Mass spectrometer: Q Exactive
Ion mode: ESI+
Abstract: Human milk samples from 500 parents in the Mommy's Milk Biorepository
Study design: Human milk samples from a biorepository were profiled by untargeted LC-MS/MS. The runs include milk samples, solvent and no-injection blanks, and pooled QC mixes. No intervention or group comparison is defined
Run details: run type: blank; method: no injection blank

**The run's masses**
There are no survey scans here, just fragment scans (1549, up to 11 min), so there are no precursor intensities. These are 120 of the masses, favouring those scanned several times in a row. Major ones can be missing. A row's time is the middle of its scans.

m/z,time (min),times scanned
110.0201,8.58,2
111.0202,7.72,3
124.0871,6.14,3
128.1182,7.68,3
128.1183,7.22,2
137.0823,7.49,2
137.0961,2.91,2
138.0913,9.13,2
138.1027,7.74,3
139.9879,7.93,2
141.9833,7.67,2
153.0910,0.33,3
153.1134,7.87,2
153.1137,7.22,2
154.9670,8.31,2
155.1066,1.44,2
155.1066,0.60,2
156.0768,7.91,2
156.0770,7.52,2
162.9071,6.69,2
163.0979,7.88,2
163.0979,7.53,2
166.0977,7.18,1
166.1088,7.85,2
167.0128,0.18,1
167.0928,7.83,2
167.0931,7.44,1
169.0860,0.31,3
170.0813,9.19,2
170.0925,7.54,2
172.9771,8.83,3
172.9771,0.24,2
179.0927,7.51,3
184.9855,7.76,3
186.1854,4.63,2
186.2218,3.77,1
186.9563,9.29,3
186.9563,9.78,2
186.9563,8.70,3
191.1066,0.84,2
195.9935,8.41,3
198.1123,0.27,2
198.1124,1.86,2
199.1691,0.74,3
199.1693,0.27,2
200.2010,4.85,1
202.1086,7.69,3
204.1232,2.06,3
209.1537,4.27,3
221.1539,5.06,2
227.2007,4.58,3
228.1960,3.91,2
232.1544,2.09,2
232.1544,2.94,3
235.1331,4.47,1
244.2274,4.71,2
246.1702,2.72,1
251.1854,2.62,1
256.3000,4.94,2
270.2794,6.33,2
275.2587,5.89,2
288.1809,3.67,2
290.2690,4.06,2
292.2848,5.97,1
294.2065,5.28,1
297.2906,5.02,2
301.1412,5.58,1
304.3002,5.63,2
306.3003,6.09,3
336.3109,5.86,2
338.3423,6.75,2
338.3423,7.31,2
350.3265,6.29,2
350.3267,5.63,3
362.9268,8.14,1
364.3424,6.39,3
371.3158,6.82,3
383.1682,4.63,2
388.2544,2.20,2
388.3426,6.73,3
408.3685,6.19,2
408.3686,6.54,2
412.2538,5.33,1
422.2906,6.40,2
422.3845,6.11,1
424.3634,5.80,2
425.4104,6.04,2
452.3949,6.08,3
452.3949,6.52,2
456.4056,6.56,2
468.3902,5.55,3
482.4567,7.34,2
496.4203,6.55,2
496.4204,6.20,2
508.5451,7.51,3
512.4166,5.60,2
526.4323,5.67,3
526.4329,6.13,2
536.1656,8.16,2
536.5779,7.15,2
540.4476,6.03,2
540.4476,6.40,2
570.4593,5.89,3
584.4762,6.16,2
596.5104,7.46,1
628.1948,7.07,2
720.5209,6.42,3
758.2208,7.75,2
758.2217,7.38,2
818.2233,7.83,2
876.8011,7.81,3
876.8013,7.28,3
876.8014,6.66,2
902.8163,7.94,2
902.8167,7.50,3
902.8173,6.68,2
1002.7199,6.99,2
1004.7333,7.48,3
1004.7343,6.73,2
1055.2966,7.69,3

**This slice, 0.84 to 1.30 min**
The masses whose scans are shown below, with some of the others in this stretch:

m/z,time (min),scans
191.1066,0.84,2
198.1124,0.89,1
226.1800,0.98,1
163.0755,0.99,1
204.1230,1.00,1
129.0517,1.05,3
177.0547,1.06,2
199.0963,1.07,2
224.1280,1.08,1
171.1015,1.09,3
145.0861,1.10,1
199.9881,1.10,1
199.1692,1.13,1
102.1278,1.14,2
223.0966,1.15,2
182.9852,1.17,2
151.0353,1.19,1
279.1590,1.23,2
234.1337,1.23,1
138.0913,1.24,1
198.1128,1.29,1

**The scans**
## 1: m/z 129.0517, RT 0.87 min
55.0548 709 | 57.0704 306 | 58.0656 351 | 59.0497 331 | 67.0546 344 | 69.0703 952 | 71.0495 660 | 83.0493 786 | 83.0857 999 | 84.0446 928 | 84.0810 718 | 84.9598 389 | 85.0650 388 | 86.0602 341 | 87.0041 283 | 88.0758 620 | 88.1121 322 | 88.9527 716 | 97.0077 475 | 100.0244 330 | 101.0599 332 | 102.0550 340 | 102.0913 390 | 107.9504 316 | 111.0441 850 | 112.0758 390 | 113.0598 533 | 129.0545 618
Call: Mass differences fit C3H6 to 87.0041. Small ions: 84.0446 C4H6NO+, 59.0497 C3H7O+, 57.0704 C4H9+.

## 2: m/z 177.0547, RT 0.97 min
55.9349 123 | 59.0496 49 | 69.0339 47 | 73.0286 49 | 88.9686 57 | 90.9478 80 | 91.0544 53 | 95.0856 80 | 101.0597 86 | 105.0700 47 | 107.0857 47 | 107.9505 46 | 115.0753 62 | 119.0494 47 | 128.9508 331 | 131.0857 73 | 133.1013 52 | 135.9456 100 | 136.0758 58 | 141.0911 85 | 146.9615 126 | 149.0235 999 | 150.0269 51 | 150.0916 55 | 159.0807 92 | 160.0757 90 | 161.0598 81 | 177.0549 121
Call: Ion C10H9O3+, likely [M+H]+ of C10H8O3; structure open. Confidence 0.82.
Ranked candidates for C10H8O3 [M+H]+:
7b-methyl-2aH-oxeto[3,2-b][1]benzofuran-2-one, CC12OC(=O)C1Oc1ccccc12 7%
1a-methyl-7aH-oxireno[2,3-b]chromen-7-one, CC12Oc3ccccc3C(=O)C1O2 5%
other 88%
Peaks:
69.0339 = C4H5O+
73.0286 = C3H5O2+
91.0544 = C7H7+ (C3H2O3 lost)
105.0700 = C8H9+ (C2O3 lost)
119.0494 = C8H7O+ (C2H2O2 lost)
149.0235 = C8H5O3+ (C2H4 lost)
177.0549 = C10H9O3+ precursor

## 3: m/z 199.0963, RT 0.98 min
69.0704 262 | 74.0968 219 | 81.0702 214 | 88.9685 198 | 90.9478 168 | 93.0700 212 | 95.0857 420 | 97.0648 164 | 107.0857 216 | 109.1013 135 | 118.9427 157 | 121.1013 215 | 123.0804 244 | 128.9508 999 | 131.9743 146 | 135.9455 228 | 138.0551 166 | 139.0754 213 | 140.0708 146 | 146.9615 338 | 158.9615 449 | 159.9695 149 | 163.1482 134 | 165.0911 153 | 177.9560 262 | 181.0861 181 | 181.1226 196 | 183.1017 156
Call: Best ion formula, uncertain: C10H15O4+. Another ion of the same compound would help confirm this. Much of the strong signal is not assigned to this ion.

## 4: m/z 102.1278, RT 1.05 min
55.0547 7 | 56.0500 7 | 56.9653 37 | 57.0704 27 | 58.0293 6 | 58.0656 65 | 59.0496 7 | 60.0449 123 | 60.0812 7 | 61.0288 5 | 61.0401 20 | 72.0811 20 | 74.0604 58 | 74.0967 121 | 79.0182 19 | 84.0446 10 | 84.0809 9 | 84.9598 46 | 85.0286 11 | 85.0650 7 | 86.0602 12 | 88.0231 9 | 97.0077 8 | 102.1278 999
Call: The ion is C6H16N+.

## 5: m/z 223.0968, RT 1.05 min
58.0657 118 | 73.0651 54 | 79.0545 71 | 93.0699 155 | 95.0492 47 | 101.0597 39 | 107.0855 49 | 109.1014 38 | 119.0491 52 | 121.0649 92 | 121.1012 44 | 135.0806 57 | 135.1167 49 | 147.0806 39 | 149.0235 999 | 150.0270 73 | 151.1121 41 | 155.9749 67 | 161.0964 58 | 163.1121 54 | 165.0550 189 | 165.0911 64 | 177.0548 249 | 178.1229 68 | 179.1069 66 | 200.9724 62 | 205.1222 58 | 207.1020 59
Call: The ion is C12H15O4+. Confidence 1.00.
Peaks:
73.0651 = C4H9O+
79.0545 = C6H7+
93.0699 = C7H9+
95.0492 = C6H7O+
107.0855 = C8H11+
119.0491 = C8H7O+
121.0649 = C8H9O+
121.1012 = C9H13+
135.0806 = C9H11O+ (C3H4O3 lost)
135.1167 = C10H15+ (C2O4 lost)
149.0235 = C8H5O3+ (C4H10O lost)
151.1121 = C10H15O+ (C2O3 lost)
161.0964 = C11H13O+ (CH2O3 lost)
165.0550 = C9H9O3+ (C3H6O lost)
165.0911 = C10H13O2+ (C2H2O2 lost)
177.0548 = C10H9O3+ (C2H6O lost)
179.1069 = C11H15O2+ (CO2 lost)

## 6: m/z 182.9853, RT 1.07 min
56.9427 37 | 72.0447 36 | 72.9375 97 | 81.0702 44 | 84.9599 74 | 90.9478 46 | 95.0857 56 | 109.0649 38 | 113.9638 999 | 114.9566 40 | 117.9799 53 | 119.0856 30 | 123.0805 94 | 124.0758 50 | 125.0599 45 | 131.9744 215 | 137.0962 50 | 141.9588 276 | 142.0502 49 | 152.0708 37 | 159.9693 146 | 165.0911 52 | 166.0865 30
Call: Likely inorganic or metal-containing ion. Confidence 0.80.

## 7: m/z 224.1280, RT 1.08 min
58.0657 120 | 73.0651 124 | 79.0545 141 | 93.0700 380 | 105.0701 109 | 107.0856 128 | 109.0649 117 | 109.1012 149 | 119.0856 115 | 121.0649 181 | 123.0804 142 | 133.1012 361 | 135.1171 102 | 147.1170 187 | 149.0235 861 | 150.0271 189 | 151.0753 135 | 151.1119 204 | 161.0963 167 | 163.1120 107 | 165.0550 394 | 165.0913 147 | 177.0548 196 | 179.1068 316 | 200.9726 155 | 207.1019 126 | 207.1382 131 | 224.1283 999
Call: Best ion formula, uncertain: C12H18NO3+. This scan alone may not settle the call. Confidence 0.88.
Peaks:
58.0657 = C3H8N+
73.0651 = C4H9O+
79.0545 = C6H7+
93.0700 = C7H9+
105.0701 = C8H9+
107.0856 = C8H11+
109.0649 = C7H9O+
109.1012 = C8H13+
119.0856 = C9H11+
121.0649 = C8H9O+
123.0804 = C8H11O+
133.1012 = C10H13+ (C2H5NO3 lost)
135.1171 = C10H15+ (C2H3NO3 lost)
147.1170 = C11H15+ (CH3NO3 lost)
151.0753 = C9H11O2+ (C3H7NO lost)
151.1119 = C10H15O+ (C2H3NO2 lost)
161.0963 = C11H13O+ (CH5NO2 lost)
163.1120 = C11H15O+ (CH3NO2 lost)
165.0550 = C9H9O3+ (C3H9N lost)
165.0913 = C10H13O2+ (C2H5NO lost)
179.1068 = C11H15O2+ (CH3NO lost)
207.1019 = C12H15O3+ (NH3 lost)
224.1283 = C12H18NO3+ precursor

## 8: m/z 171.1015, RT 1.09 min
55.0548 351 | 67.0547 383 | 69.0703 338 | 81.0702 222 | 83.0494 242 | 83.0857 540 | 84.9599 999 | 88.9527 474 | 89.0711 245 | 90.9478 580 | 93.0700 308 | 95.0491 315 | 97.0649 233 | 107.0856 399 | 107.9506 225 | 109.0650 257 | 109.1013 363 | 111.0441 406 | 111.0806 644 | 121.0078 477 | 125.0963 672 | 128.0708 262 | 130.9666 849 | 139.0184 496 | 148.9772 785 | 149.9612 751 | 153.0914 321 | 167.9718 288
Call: Ion C9H15O3+, likely [M+H]+ of C9H14O3; structure open.

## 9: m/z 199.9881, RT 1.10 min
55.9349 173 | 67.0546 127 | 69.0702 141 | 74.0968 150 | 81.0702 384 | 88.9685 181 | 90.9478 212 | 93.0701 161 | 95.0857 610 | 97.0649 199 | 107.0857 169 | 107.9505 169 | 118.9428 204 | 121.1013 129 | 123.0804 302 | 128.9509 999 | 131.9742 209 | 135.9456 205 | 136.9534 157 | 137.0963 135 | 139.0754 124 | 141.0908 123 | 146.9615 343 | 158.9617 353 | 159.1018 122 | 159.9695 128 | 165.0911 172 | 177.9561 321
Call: Probably not a sample metabolite as such: iron adduct ion, FeC5H8N2O3+. Confidence 0.94.

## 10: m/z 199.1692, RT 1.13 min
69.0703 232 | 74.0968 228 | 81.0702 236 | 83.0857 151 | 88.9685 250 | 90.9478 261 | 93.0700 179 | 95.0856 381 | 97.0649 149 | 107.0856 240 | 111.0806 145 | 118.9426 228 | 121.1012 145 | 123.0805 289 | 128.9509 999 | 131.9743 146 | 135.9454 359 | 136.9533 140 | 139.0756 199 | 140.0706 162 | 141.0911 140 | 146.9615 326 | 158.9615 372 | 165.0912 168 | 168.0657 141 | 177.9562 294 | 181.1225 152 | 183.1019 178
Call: Best ion formula, uncertain: C12H23O2+. Much of the strong signal is not assigned to this ion.

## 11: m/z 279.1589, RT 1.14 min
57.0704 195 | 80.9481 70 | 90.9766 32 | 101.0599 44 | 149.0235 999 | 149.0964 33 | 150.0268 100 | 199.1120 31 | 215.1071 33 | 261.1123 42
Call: Ion C16H23O4+, likely [M+H]+ of C16H22O4; structure open. Confidence 0.98. Class: Benzene and substituted derivatives.
Peaks:
57.0704 = C4H9+
101.0599 = C5H9O2+
149.0235 = C8H5O3+

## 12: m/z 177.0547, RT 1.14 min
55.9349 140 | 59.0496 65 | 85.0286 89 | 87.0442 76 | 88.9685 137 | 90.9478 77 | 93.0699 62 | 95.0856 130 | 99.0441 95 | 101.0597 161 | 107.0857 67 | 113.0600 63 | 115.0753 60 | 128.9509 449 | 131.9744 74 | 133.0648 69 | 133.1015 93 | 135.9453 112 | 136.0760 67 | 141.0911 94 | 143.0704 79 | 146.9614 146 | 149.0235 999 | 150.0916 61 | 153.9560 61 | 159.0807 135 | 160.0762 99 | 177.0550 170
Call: The ion is C10H9O3+. May be an in-source fragment.

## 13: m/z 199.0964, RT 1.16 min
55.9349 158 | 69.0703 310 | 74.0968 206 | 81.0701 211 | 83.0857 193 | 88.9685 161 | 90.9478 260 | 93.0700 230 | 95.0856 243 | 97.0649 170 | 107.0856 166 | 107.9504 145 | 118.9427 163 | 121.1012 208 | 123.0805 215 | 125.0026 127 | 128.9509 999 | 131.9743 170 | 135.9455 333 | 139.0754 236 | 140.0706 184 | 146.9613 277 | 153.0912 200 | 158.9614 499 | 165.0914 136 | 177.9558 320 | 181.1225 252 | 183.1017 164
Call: Best ion formula, uncertain: C10H15O4+. Another ion of the same compound would help confirm this. Much of the strong signal is not assigned to this ion.

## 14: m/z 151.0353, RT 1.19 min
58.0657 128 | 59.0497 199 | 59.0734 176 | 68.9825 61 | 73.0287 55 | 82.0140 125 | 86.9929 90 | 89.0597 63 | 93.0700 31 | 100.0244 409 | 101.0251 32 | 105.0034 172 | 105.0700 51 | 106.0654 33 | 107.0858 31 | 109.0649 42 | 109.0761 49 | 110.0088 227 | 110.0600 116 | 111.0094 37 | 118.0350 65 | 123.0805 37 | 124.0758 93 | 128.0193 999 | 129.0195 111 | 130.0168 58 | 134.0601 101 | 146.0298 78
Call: Probably not a sample metabolite as such: magnesium adduct ion, MgC5H7N2O2+. This scan alone may not settle the call. Confidence 0.77.

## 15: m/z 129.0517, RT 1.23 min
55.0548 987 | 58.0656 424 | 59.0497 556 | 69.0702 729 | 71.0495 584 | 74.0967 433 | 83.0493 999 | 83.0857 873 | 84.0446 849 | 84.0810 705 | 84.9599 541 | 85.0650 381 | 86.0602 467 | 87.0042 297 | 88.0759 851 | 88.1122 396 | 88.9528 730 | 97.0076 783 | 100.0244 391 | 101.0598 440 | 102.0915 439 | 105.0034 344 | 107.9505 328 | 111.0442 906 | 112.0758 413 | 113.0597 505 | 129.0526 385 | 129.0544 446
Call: Mass differences fit C3H6 to 87.0042. Small ions: 84.0446 C4H6NO+, 59.0497 C3H7O+.

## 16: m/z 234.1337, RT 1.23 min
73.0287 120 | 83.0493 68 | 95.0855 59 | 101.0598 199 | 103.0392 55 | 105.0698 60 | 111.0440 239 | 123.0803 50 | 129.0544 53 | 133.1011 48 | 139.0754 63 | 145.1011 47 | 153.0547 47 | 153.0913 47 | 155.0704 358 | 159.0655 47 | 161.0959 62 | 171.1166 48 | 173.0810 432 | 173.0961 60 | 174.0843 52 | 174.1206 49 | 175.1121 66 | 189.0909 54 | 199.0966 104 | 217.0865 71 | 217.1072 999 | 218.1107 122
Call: The ion is C10H20NO5+. Confidence 1.00.
Peaks:
73.0287 = C3H5O2+
83.0493 = C5H7O+
95.0855 = C7H11+
101.0598 = C5H9O2+
103.0392 = C4H7O3+
105.0698 = C8H9+
111.0440 = C6H7O2+
123.0803 = C8H11O+
129.0544 = C6H9O3+
139.0754 = C8H11O2+
153.0547 = C8H9O3+
153.0913 = C9H13O2+
155.0704 = C8H11O3+
159.0655 = C7H11O4+ (C3H9NO lost)
173.0810 = C8H13O4+ (C2H7NO lost)
199.0966 = C10H15O4+ (H2O + NH3 lost)
217.1072 = C10H17O5+ (NH3 lost)

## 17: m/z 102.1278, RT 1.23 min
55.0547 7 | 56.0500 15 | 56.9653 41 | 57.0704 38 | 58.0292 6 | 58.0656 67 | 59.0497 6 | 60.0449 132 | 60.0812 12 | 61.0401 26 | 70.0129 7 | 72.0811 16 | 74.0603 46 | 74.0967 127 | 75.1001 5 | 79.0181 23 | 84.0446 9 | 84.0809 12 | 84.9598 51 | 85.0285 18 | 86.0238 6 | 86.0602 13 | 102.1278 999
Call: Ion C6H16N+, likely [M+H]+ of C6H15N; structure open.

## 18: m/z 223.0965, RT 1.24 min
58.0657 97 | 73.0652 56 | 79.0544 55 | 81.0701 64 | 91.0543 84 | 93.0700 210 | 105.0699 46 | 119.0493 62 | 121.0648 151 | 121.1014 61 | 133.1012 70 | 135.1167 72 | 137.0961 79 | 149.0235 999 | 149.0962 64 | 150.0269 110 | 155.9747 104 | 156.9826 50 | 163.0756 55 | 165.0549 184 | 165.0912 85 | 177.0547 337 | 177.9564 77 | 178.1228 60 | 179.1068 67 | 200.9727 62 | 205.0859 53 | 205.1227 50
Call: The ion is C12H15O4+. Confidence 1.00.
Peaks:
73.0652 = C4H9O+
79.0544 = C6H7+
81.0701 = C6H9+
91.0543 = C7H7+
93.0700 = C7H9+
105.0699 = C8H9+
119.0493 = C8H7O+
121.0648 = C8H9O+
121.1014 = C9H13+
133.1012 = C10H13+ (C2H2O4 lost)
135.1167 = C10H15+ (C2O4 lost)
137.0961 = C9H13O+ (C3H2O3 lost)
149.0235 = C8H5O3+ (C4H10O lost)
149.0962 = C10H13O+ (C2H2O3 lost)
163.0756 = C10H11O2+ (C2H4O2 lost)
165.0549 = C9H9O3+ (C3H6O lost)
165.0912 = C10H13O2+ (C2H2O2 lost)
177.0547 = C10H9O3+ (C2H6O lost)
179.1068 = C11H15O2+ (CO2 lost)
205.0859 = C12H13O3+ (H2O lost)

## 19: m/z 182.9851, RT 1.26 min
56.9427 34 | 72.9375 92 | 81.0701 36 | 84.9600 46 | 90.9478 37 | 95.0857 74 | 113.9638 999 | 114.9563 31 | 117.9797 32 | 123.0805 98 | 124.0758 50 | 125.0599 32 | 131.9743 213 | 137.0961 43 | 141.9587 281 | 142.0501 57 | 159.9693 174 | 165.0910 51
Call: Likely inorganic or metal-containing ion. Confidence 0.80.

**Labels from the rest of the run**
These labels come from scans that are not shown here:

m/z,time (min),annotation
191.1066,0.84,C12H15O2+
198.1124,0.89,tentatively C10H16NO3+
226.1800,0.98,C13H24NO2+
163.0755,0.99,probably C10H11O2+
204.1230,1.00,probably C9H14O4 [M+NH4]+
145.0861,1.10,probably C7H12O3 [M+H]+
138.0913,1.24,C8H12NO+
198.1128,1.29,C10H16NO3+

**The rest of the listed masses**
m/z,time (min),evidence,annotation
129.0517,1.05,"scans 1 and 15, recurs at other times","unknown (perhaps background, or a peak's tail)"
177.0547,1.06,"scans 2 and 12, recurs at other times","probably C10H8O3 [M+H]+ (perhaps background, or a peak's tail)"
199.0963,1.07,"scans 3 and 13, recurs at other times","tentatively C10H15O4+ (the spectrum may be mixed) (perhaps background, or a peak's tail)"
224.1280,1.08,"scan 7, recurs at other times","tentatively C12H18NO3+ (perhaps background, or a peak's tail)"
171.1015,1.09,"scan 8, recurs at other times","probably C9H14O3 [M+H]+ (perhaps background, or a peak's tail)"
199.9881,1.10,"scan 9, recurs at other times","probably an iron adduct ion (perhaps background, or a peak's tail)"
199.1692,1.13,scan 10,tentatively C12H23O2+ (the spectrum may be mixed)
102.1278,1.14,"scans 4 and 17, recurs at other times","probably C6H15N [M+H]+ (perhaps background, or a peak's tail)"
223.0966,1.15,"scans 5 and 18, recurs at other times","C12H15O4+ (perhaps background, or a peak's tail)"
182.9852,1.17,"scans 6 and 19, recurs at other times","probably an inorganic or metal-containing ion (perhaps background, or a peak's tail)"
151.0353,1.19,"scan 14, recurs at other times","probably a magnesium adduct ion (perhaps background, or a peak's tail)"
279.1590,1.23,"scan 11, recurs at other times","probably C16H22O4 [M+H]+ (perhaps background, or a peak's tail)"
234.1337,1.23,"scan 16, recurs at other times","C10H20NO5+ (perhaps background, or a peak's tail)"